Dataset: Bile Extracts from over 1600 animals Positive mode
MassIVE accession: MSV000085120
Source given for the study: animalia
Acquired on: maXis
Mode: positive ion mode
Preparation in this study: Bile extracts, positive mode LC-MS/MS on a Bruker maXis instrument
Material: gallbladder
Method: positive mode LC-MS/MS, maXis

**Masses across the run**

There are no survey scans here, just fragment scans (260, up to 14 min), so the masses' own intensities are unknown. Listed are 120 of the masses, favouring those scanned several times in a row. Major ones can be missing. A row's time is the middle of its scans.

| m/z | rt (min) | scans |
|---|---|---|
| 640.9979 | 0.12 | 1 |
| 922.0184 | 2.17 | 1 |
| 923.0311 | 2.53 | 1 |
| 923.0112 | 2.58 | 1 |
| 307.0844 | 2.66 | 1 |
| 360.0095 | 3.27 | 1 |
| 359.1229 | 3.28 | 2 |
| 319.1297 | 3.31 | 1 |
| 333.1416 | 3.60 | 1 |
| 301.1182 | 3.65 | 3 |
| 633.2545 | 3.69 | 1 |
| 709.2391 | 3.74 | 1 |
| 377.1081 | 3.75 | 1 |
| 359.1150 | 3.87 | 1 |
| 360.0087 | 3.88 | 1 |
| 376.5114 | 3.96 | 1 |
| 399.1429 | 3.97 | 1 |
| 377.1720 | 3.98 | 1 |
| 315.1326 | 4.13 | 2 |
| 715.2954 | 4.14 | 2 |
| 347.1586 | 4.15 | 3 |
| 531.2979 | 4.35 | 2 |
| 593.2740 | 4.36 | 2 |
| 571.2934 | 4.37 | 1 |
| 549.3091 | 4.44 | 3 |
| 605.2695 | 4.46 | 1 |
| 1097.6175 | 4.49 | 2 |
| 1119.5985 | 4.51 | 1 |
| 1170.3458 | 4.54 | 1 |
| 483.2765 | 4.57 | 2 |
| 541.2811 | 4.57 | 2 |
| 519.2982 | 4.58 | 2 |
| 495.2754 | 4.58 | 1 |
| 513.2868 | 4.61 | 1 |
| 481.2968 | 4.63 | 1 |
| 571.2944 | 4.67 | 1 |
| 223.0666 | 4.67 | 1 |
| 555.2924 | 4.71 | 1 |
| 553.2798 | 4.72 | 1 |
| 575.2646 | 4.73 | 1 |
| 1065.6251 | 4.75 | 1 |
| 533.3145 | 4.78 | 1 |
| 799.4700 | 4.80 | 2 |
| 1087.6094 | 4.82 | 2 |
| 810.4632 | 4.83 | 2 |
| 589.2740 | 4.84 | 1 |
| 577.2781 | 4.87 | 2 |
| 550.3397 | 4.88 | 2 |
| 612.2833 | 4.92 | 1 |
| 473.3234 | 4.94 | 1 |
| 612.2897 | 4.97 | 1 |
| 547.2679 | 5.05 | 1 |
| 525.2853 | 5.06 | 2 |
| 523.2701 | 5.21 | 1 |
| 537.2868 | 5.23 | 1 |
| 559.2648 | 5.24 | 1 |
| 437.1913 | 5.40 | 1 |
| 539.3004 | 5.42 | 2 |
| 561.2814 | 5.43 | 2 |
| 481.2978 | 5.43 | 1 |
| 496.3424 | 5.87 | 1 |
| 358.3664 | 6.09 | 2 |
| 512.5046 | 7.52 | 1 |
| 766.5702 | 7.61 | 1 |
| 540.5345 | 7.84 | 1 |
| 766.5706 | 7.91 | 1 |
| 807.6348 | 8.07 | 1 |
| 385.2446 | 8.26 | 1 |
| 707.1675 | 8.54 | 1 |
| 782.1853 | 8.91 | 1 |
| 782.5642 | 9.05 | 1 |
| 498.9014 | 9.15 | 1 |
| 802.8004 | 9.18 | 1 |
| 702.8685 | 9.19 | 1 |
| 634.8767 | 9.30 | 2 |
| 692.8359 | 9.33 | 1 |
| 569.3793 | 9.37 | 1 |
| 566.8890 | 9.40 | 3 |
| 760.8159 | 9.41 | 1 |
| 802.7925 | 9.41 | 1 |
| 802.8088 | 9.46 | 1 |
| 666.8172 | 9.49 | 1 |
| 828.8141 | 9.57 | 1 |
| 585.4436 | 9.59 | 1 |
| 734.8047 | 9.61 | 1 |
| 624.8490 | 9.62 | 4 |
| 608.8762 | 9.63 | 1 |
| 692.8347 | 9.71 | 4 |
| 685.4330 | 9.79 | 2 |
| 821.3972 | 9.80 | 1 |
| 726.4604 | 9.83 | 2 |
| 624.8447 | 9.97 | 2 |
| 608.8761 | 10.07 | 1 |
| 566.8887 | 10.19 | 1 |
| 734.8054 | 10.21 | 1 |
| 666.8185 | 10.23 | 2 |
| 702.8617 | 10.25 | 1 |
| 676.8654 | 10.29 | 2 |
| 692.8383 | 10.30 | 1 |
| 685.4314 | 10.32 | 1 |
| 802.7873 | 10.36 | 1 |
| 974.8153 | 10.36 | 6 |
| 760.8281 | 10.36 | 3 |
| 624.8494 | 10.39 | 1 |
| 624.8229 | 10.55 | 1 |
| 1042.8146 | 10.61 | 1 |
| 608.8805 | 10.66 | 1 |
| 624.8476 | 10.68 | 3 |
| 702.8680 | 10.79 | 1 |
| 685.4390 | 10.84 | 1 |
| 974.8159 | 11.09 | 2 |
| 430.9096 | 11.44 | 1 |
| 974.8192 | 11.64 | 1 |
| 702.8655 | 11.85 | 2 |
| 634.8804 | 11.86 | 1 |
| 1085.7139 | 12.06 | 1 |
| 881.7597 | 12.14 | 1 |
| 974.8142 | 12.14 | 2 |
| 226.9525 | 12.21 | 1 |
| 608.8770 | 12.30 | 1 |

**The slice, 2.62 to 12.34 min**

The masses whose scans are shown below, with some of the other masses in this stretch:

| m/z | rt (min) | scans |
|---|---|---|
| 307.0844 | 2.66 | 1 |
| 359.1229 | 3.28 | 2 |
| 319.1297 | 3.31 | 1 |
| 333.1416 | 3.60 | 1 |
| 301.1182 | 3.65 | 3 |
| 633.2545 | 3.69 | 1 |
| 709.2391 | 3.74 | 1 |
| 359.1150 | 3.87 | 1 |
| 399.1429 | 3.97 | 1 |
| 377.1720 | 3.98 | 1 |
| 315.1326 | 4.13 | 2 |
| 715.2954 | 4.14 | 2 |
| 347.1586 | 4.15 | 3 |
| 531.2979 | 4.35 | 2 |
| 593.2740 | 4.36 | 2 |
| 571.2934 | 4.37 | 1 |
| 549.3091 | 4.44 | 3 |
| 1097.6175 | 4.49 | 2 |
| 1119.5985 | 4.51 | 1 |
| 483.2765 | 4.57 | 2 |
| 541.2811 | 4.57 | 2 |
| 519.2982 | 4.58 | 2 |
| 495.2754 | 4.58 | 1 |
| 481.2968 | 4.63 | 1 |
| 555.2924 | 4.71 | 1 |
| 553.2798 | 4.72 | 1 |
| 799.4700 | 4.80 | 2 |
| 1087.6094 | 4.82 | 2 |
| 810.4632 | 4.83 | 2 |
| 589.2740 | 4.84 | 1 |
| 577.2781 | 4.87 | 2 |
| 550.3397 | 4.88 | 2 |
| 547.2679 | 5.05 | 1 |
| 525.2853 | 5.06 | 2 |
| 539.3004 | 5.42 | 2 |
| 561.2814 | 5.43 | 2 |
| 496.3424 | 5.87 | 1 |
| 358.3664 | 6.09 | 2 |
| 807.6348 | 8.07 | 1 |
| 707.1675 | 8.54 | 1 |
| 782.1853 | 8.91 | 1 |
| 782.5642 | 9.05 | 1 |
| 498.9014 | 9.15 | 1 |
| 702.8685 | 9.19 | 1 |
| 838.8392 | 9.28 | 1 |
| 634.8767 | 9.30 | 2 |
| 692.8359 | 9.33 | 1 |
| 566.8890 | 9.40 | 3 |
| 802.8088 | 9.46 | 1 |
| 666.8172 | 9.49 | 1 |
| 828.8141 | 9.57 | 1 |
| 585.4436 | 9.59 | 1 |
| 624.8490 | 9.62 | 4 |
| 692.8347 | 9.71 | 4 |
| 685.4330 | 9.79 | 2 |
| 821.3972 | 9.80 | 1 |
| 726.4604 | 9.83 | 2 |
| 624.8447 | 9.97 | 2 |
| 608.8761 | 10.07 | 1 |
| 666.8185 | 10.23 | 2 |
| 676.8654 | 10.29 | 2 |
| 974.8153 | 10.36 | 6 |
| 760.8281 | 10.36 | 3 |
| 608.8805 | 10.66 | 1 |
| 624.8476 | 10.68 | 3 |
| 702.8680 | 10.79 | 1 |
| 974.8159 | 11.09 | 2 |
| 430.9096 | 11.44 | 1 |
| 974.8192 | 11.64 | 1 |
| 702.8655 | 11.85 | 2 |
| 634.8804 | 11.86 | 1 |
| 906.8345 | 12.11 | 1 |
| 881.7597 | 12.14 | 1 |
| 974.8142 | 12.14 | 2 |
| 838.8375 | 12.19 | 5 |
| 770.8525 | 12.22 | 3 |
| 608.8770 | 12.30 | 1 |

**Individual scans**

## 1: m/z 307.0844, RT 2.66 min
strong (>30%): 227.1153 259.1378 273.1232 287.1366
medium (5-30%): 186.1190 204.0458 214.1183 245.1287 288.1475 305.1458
Tentative composition C13H15N4O3S+. Some main peaks are unassigned, so the spectrum may be mixed.

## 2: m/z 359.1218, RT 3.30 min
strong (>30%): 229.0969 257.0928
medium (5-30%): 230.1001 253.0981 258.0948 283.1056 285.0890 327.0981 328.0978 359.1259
Ranked ion formulas (unconfirmed): C18H19N2O6+ 0.54. If right, neutral C18H18N2O6, [M+H]+. If C18H19N2O6+: assigned ions: 327.0981 C17H15N2O5+, 285.0890 C15H13N2O4+, 283.1056 C16H15N2O3+, 257.0928 C14H13N2O3+, 253.0981 C15H13N2O2+, 229.0969 C13H13N2O2+.

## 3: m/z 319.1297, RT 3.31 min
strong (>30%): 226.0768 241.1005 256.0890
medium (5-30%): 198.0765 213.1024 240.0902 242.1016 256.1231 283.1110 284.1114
Tentative composition C16H19N2O5+. Another ion of the same compound would help confirm this. Some main peaks are unassigned, so the spectrum may be mixed.

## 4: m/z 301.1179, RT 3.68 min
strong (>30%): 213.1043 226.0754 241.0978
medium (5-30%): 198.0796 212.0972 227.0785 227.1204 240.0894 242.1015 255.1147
C16H17N2O4+; most likely C16H16N2O4 as [M+H]+. No structure assigned.
Assigned peaks:
241.0978 C14H13N2O2+
255.1147 C15H15N2O2+

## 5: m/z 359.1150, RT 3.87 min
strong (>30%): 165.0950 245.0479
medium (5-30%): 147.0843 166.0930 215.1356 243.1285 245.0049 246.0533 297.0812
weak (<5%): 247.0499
Tentatively Cc1c(C)c2c(c(C)c1OS(=O)(=O)O)CCC(C)(CCC(=O)O)O2 (C16H22O7S, [M+H]+). A better scan would help confirm this.
Candidates for C16H22O7S [M+H]+, with the chance of each:
Cc1c(C)c2c(c(C)c1OS(=O)(=O)O)CCC(C)(CCC(=O)O)O2: 0.56
Cc1c(C)c(OS(=O)(=O)O)c(C)c(CCC2(C)CCC(=O)O2)c1O: 0.07
something else: 0.37
Assigned peaks:
147.0843 C7H15OS+
165.0950 C7H17O2S+
245.0479 C10H13O5S+
297.0812 C14H17O5S+

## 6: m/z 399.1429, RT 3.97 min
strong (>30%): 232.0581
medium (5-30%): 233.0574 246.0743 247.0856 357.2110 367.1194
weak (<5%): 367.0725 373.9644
Not annotated.

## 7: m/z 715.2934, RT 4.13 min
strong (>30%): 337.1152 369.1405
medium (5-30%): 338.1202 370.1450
Ranked ion formulas (unconfirmed): C37H47O14+ 0.19.

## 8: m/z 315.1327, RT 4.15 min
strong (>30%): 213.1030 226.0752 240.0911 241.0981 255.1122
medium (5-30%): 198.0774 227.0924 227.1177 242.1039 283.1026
C17H19N2O4+; most likely C17H18N2O4 as [M+H]+. No structure assigned.
Assigned peaks:
198.0774 C9H12NO4+
213.1030 C13H13N2O+
227.1177 C14H15N2O+
241.0981 C14H13N2O2+
255.1122 C15H15N2O2+

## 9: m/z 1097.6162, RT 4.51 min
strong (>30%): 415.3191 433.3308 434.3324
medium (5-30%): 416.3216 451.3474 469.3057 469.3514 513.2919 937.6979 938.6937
Tentative composition C54H97O18S2+.
Assigned peaks:
415.3191 C27H43O3+
451.3474 C24H51O5S+
469.3057 C33H41O2+

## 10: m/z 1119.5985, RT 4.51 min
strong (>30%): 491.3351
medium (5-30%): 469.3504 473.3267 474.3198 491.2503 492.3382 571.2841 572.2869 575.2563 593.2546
Tentative composition C54H96NaO18S2+. A better scan would help confirm this.

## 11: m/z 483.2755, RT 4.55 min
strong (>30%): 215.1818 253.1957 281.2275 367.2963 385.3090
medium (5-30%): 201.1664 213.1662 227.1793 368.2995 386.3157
C26H43O6S+; most likely C26H46O8S as [M+H-2H2O]+. No structure assigned.
Assigned peaks:
201.1664 C12H25S+
213.1662 C13H25S+
215.1818 C13H27S+
227.1793 C17H23+
385.3090 C26H41O2+

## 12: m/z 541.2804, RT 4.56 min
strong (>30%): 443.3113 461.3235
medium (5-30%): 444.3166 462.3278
[M+Na]+ of C26H46O8S; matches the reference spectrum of CC(CCC(CCO)OS(=O)(=O)O)C1CCC2C3C(O)CC4CC(O)CCC4(C)C3CC(O)C12C.
Assigned peaks:
443.3113 C26H44NaO4+
461.3235 C26H46NaO5+

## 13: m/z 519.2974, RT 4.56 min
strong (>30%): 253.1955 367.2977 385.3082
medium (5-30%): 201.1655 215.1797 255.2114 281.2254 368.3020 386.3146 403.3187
Elutes with scan 12, and the two masses fit one molecule, C26H46O8S, as [M+Na]+ there and [M+H]+ here. The ion is then C26H47O8S+.

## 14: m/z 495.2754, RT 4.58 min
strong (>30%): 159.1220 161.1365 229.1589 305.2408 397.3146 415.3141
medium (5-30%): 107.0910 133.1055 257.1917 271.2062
Tentative composition C27H43O6S+. A better scan would help confirm this.
Assigned peaks:
133.1055 C7H17S+
161.1365 C9H21S+
229.1589 C16H21O+

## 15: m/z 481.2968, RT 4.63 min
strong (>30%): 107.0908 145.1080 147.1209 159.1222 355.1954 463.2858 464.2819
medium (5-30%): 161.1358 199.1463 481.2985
C27H45O5S+; most likely C27H48O7S as [M+H-2H2O]+. No structure assigned. A better scan would help confirm this.
Assigned peaks:
147.1209 C8H19S+
161.1358 C9H21S+
199.1463 C15H19+
355.1954 C19H31O4S+
463.2858 C27H43O4S+
481.2985 precursor

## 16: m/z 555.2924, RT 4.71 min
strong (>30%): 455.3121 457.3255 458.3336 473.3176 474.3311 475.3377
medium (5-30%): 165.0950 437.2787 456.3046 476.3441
Tentatively CC(CCCC(C)(O)COS(=O)(=O)O)C1CCC2C3C(O)CC4CC(O)CCC4(C)C3CC(O)C12C or a related isomer (C27H48O8S, [M+Na]+).
Assigned peaks:
165.0950 C7H17O2S+
457.3255 C27H46NaO4+
475.3377 C27H48NaO5+

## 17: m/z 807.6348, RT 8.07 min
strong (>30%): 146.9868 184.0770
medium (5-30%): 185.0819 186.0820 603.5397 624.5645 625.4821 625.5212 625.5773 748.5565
Tentatively the lipid SM 42:5;O2 (C47H87N2O6P, [M+H]+). A better scan would help confirm this.
Assigned peaks:
184.0770 C12H10NO+
748.5565 C44H79NO6P+

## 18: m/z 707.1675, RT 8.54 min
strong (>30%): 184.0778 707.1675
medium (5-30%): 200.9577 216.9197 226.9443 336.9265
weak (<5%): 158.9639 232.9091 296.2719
Likely siloxane background ion. A better scan would help confirm this.

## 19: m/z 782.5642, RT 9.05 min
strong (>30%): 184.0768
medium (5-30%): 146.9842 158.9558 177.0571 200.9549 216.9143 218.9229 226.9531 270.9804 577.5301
C44H81NO8P+; most likely C44H80NO8P as [M+H]+. No structure assigned.
Assigned peaks:
146.9842 C4H4O4P+
184.0768 C12H10NO+

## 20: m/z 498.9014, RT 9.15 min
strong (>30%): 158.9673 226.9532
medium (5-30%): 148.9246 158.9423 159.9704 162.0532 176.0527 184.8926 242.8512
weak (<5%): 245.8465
Likely salt cluster ion. A better scan would help confirm this.

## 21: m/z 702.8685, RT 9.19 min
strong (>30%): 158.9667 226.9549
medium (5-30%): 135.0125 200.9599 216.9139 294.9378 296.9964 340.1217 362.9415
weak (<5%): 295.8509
Likely salt cluster ion.

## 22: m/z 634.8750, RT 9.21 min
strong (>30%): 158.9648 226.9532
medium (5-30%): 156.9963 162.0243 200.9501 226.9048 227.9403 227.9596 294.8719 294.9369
Likely salt cluster ion.

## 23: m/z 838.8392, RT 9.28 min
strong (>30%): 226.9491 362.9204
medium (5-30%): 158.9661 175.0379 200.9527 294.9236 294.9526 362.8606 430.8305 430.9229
Likely salt cluster ion. A better scan would help confirm this.

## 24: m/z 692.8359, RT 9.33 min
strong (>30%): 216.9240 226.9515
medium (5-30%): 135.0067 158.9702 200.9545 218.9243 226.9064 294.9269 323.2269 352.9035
Likely inorganic or metal-containing ion.

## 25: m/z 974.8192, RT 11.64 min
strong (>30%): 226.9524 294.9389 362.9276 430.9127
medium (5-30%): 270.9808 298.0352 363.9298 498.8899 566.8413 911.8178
Likely salt cluster ion.

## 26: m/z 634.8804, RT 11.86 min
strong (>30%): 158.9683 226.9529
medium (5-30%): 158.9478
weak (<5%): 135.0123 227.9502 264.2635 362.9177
Likely salt cluster ion.

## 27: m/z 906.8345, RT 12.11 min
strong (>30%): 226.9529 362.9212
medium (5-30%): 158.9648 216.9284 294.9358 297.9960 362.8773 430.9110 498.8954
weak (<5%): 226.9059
Reads as salt cluster ion (C13H9O22F6Na12+). A better scan would help confirm this.

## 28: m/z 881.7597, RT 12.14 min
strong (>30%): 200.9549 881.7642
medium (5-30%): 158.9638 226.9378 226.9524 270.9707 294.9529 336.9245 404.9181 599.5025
Tentative composition C57H101O6+. Some main peaks are unassigned, so the spectrum may be mixed.

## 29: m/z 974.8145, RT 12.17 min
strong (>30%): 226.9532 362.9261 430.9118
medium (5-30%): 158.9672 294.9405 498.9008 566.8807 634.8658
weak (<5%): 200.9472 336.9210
Tentative composition C63H108NO6+. A better scan would help confirm this. Some main peaks are unassigned, so the spectrum may be mixed.

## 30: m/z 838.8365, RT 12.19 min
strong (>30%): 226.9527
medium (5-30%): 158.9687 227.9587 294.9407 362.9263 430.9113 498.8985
Likely salt cluster ion.

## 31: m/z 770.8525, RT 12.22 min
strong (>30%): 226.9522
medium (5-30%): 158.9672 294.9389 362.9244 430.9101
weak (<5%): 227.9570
Likely salt cluster ion. A better scan would help confirm this.

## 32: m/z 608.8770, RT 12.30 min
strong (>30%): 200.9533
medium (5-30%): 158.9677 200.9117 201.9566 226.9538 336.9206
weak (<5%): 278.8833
Likely inorganic or metal-containing ion.

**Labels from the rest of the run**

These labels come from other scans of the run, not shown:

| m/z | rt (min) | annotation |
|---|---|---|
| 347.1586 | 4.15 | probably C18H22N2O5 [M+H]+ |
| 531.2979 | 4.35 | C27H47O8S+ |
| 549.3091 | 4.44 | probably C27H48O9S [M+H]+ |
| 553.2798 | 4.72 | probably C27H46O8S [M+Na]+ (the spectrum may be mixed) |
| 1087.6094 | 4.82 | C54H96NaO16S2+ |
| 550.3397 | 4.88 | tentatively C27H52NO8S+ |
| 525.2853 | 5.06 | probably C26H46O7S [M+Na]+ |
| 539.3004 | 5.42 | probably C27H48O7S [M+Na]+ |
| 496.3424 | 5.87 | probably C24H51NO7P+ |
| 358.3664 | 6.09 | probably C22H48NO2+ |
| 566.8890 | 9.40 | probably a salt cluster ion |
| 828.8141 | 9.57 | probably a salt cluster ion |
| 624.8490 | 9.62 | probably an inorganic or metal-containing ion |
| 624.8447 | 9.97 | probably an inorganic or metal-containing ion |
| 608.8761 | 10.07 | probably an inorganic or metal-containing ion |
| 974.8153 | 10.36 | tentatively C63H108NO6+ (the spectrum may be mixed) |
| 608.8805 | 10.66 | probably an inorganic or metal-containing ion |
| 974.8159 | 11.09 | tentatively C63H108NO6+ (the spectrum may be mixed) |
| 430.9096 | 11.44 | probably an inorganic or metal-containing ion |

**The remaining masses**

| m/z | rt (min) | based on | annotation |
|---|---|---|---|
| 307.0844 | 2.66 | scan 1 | tentatively C13H15N4O3S+ (the spectrum may be mixed) |
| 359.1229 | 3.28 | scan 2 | unlabelled |
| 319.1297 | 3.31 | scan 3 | tentatively C16H19N2O5+ (the spectrum may be mixed) |
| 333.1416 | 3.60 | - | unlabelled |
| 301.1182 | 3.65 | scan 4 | probably C16H16N2O4 [M+H]+ |
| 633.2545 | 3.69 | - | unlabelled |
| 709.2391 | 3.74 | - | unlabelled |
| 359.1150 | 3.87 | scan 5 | tentatively Cc1c(C)c2c(c(C)c1OS(=O)(=O)O)CCC(C)(CCC(=O)O)O2, C16H22O7S [M+H]+ |
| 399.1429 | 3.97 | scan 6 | unlabelled |
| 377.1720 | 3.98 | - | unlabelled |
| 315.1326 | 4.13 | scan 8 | probably C17H18N2O4 [M+H]+ |
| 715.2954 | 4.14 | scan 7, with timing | probably [2M+Na]+ of the molecule that gives 347.1586 (C18H22N2O5) |
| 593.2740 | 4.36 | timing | probably [M+2Na-H]+ of the molecule that gives 549.3091 (C27H48O9S) |
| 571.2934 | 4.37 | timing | probably [M+Na]+ of the molecule that gives 549.3091 (C27H48O9S) |
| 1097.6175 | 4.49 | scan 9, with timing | probably [2M+H]+ of the molecule that gives 549.3091 (C27H48O9S) |
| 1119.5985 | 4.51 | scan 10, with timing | probably [2M+Na]+ of the molecule that gives 549.3091 (C27H48O9S) |
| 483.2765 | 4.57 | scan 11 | probably C26H46O8S [M+H-2H2O]+ |
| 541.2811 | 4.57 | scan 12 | putatively CC(CCC(CCO)OS(=O)(=O)O)C1CCC2C3C(O)CC4CC(O)CCC4(C)C3CC(O)C12C, C26H46O8S [M+Na]+ |
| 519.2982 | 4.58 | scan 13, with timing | probably [M+H]+ of the molecule that gives 541.2811 (C26H46O8S) |
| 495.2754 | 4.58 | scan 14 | tentatively C27H43O6S+ |
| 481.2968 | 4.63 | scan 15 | probably C27H48O7S [M+H-2H2O]+ |
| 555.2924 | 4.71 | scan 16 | tentatively CC(CCCC(C)(O)COS(=O)(=O)O)C1CCC2C3C(O)CC4CC(O)CCC4(C)C3CC(O)C12C or an isomer, C27H48O8S [M+Na]+ |
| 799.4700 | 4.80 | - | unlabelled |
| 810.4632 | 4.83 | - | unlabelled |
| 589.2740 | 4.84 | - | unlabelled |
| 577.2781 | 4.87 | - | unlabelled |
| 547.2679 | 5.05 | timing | probably [M+2Na-H]+ of the molecule that gives 525.2853 (C26H46O7S) |
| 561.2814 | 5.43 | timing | probably [M+2Na-H]+ of the molecule that gives 539.3004 (C27H48O7S) |
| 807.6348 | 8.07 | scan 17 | tentatively SM 42:5;O2, C47H87N2O6P [M+H]+ |
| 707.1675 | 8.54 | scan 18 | probably a siloxane background ion |
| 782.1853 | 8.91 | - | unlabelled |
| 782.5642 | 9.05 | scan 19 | probably C44H80NO8P [M+H]+ |
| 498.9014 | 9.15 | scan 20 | probably a salt cluster ion |
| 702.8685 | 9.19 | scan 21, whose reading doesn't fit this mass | unlabelled |
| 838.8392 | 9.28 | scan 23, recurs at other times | probably a salt cluster ion (perhaps background, or a peak's tail) |
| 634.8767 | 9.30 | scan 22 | probably a salt cluster ion |
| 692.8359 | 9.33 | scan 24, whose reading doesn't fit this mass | unlabelled |
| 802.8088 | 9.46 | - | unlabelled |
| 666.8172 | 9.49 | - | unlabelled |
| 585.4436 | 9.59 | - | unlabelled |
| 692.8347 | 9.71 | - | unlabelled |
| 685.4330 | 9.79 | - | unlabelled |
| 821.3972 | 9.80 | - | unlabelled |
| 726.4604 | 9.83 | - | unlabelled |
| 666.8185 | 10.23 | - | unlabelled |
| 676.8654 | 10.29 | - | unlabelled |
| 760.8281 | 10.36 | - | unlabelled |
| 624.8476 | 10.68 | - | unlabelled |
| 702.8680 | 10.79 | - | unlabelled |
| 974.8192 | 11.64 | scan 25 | probably a salt cluster ion |
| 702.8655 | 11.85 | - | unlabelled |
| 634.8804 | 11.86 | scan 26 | probably a salt cluster ion |
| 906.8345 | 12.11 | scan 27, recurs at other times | probably a salt cluster ion (perhaps background, or a peak's tail) |
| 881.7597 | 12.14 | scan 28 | tentatively C57H101O6+ (the spectrum may be mixed) |
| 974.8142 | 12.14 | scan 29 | tentatively C63H108NO6+ (the spectrum may be mixed) |
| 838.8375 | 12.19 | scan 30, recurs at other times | probably a salt cluster ion (perhaps background, or a peak's tail) |
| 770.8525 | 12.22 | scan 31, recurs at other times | probably a salt cluster ion (perhaps background, or a peak's tail) |
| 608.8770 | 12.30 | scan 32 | probably an inorganic or metal-containing ion |

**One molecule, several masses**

- At 4.15 min, 2 masses probably come from one molecule, C18H22N2O5: 347.1586 [M+H]+ and 715.2954 [2M+Na]+.
- At 4.44 min, 5 masses probably come from one molecule, C27H48O9S: 549.3091 [M+H]+, 571.2934 [M+Na]+, 593.2740 [M+2Na-H]+, 1097.6175 [2M+H]+ and 1119.5985 [2M+Na]+.
- At 4.57 min, 2 masses probably come from one molecule, putatively CC(CCC(CCO)OS(=O)(=O)O)C1CCC2C3C(O)CC4CC(O)CCC4(C)C3CC(O)C12C (C26H46O8S): 541.2811 [M+Na]+ and 519.2982 [M+H]+.
- At 5.06 min, 2 masses probably come from one molecule, C26H46O7S: 525.2853 [M+Na]+ and 547.2679 [M+2Na-H]+.
- At 5.42 min, 2 masses probably come from one molecule, C27H48O7S: 539.3004 [M+Na]+ and 561.2814 [M+2Na-H]+.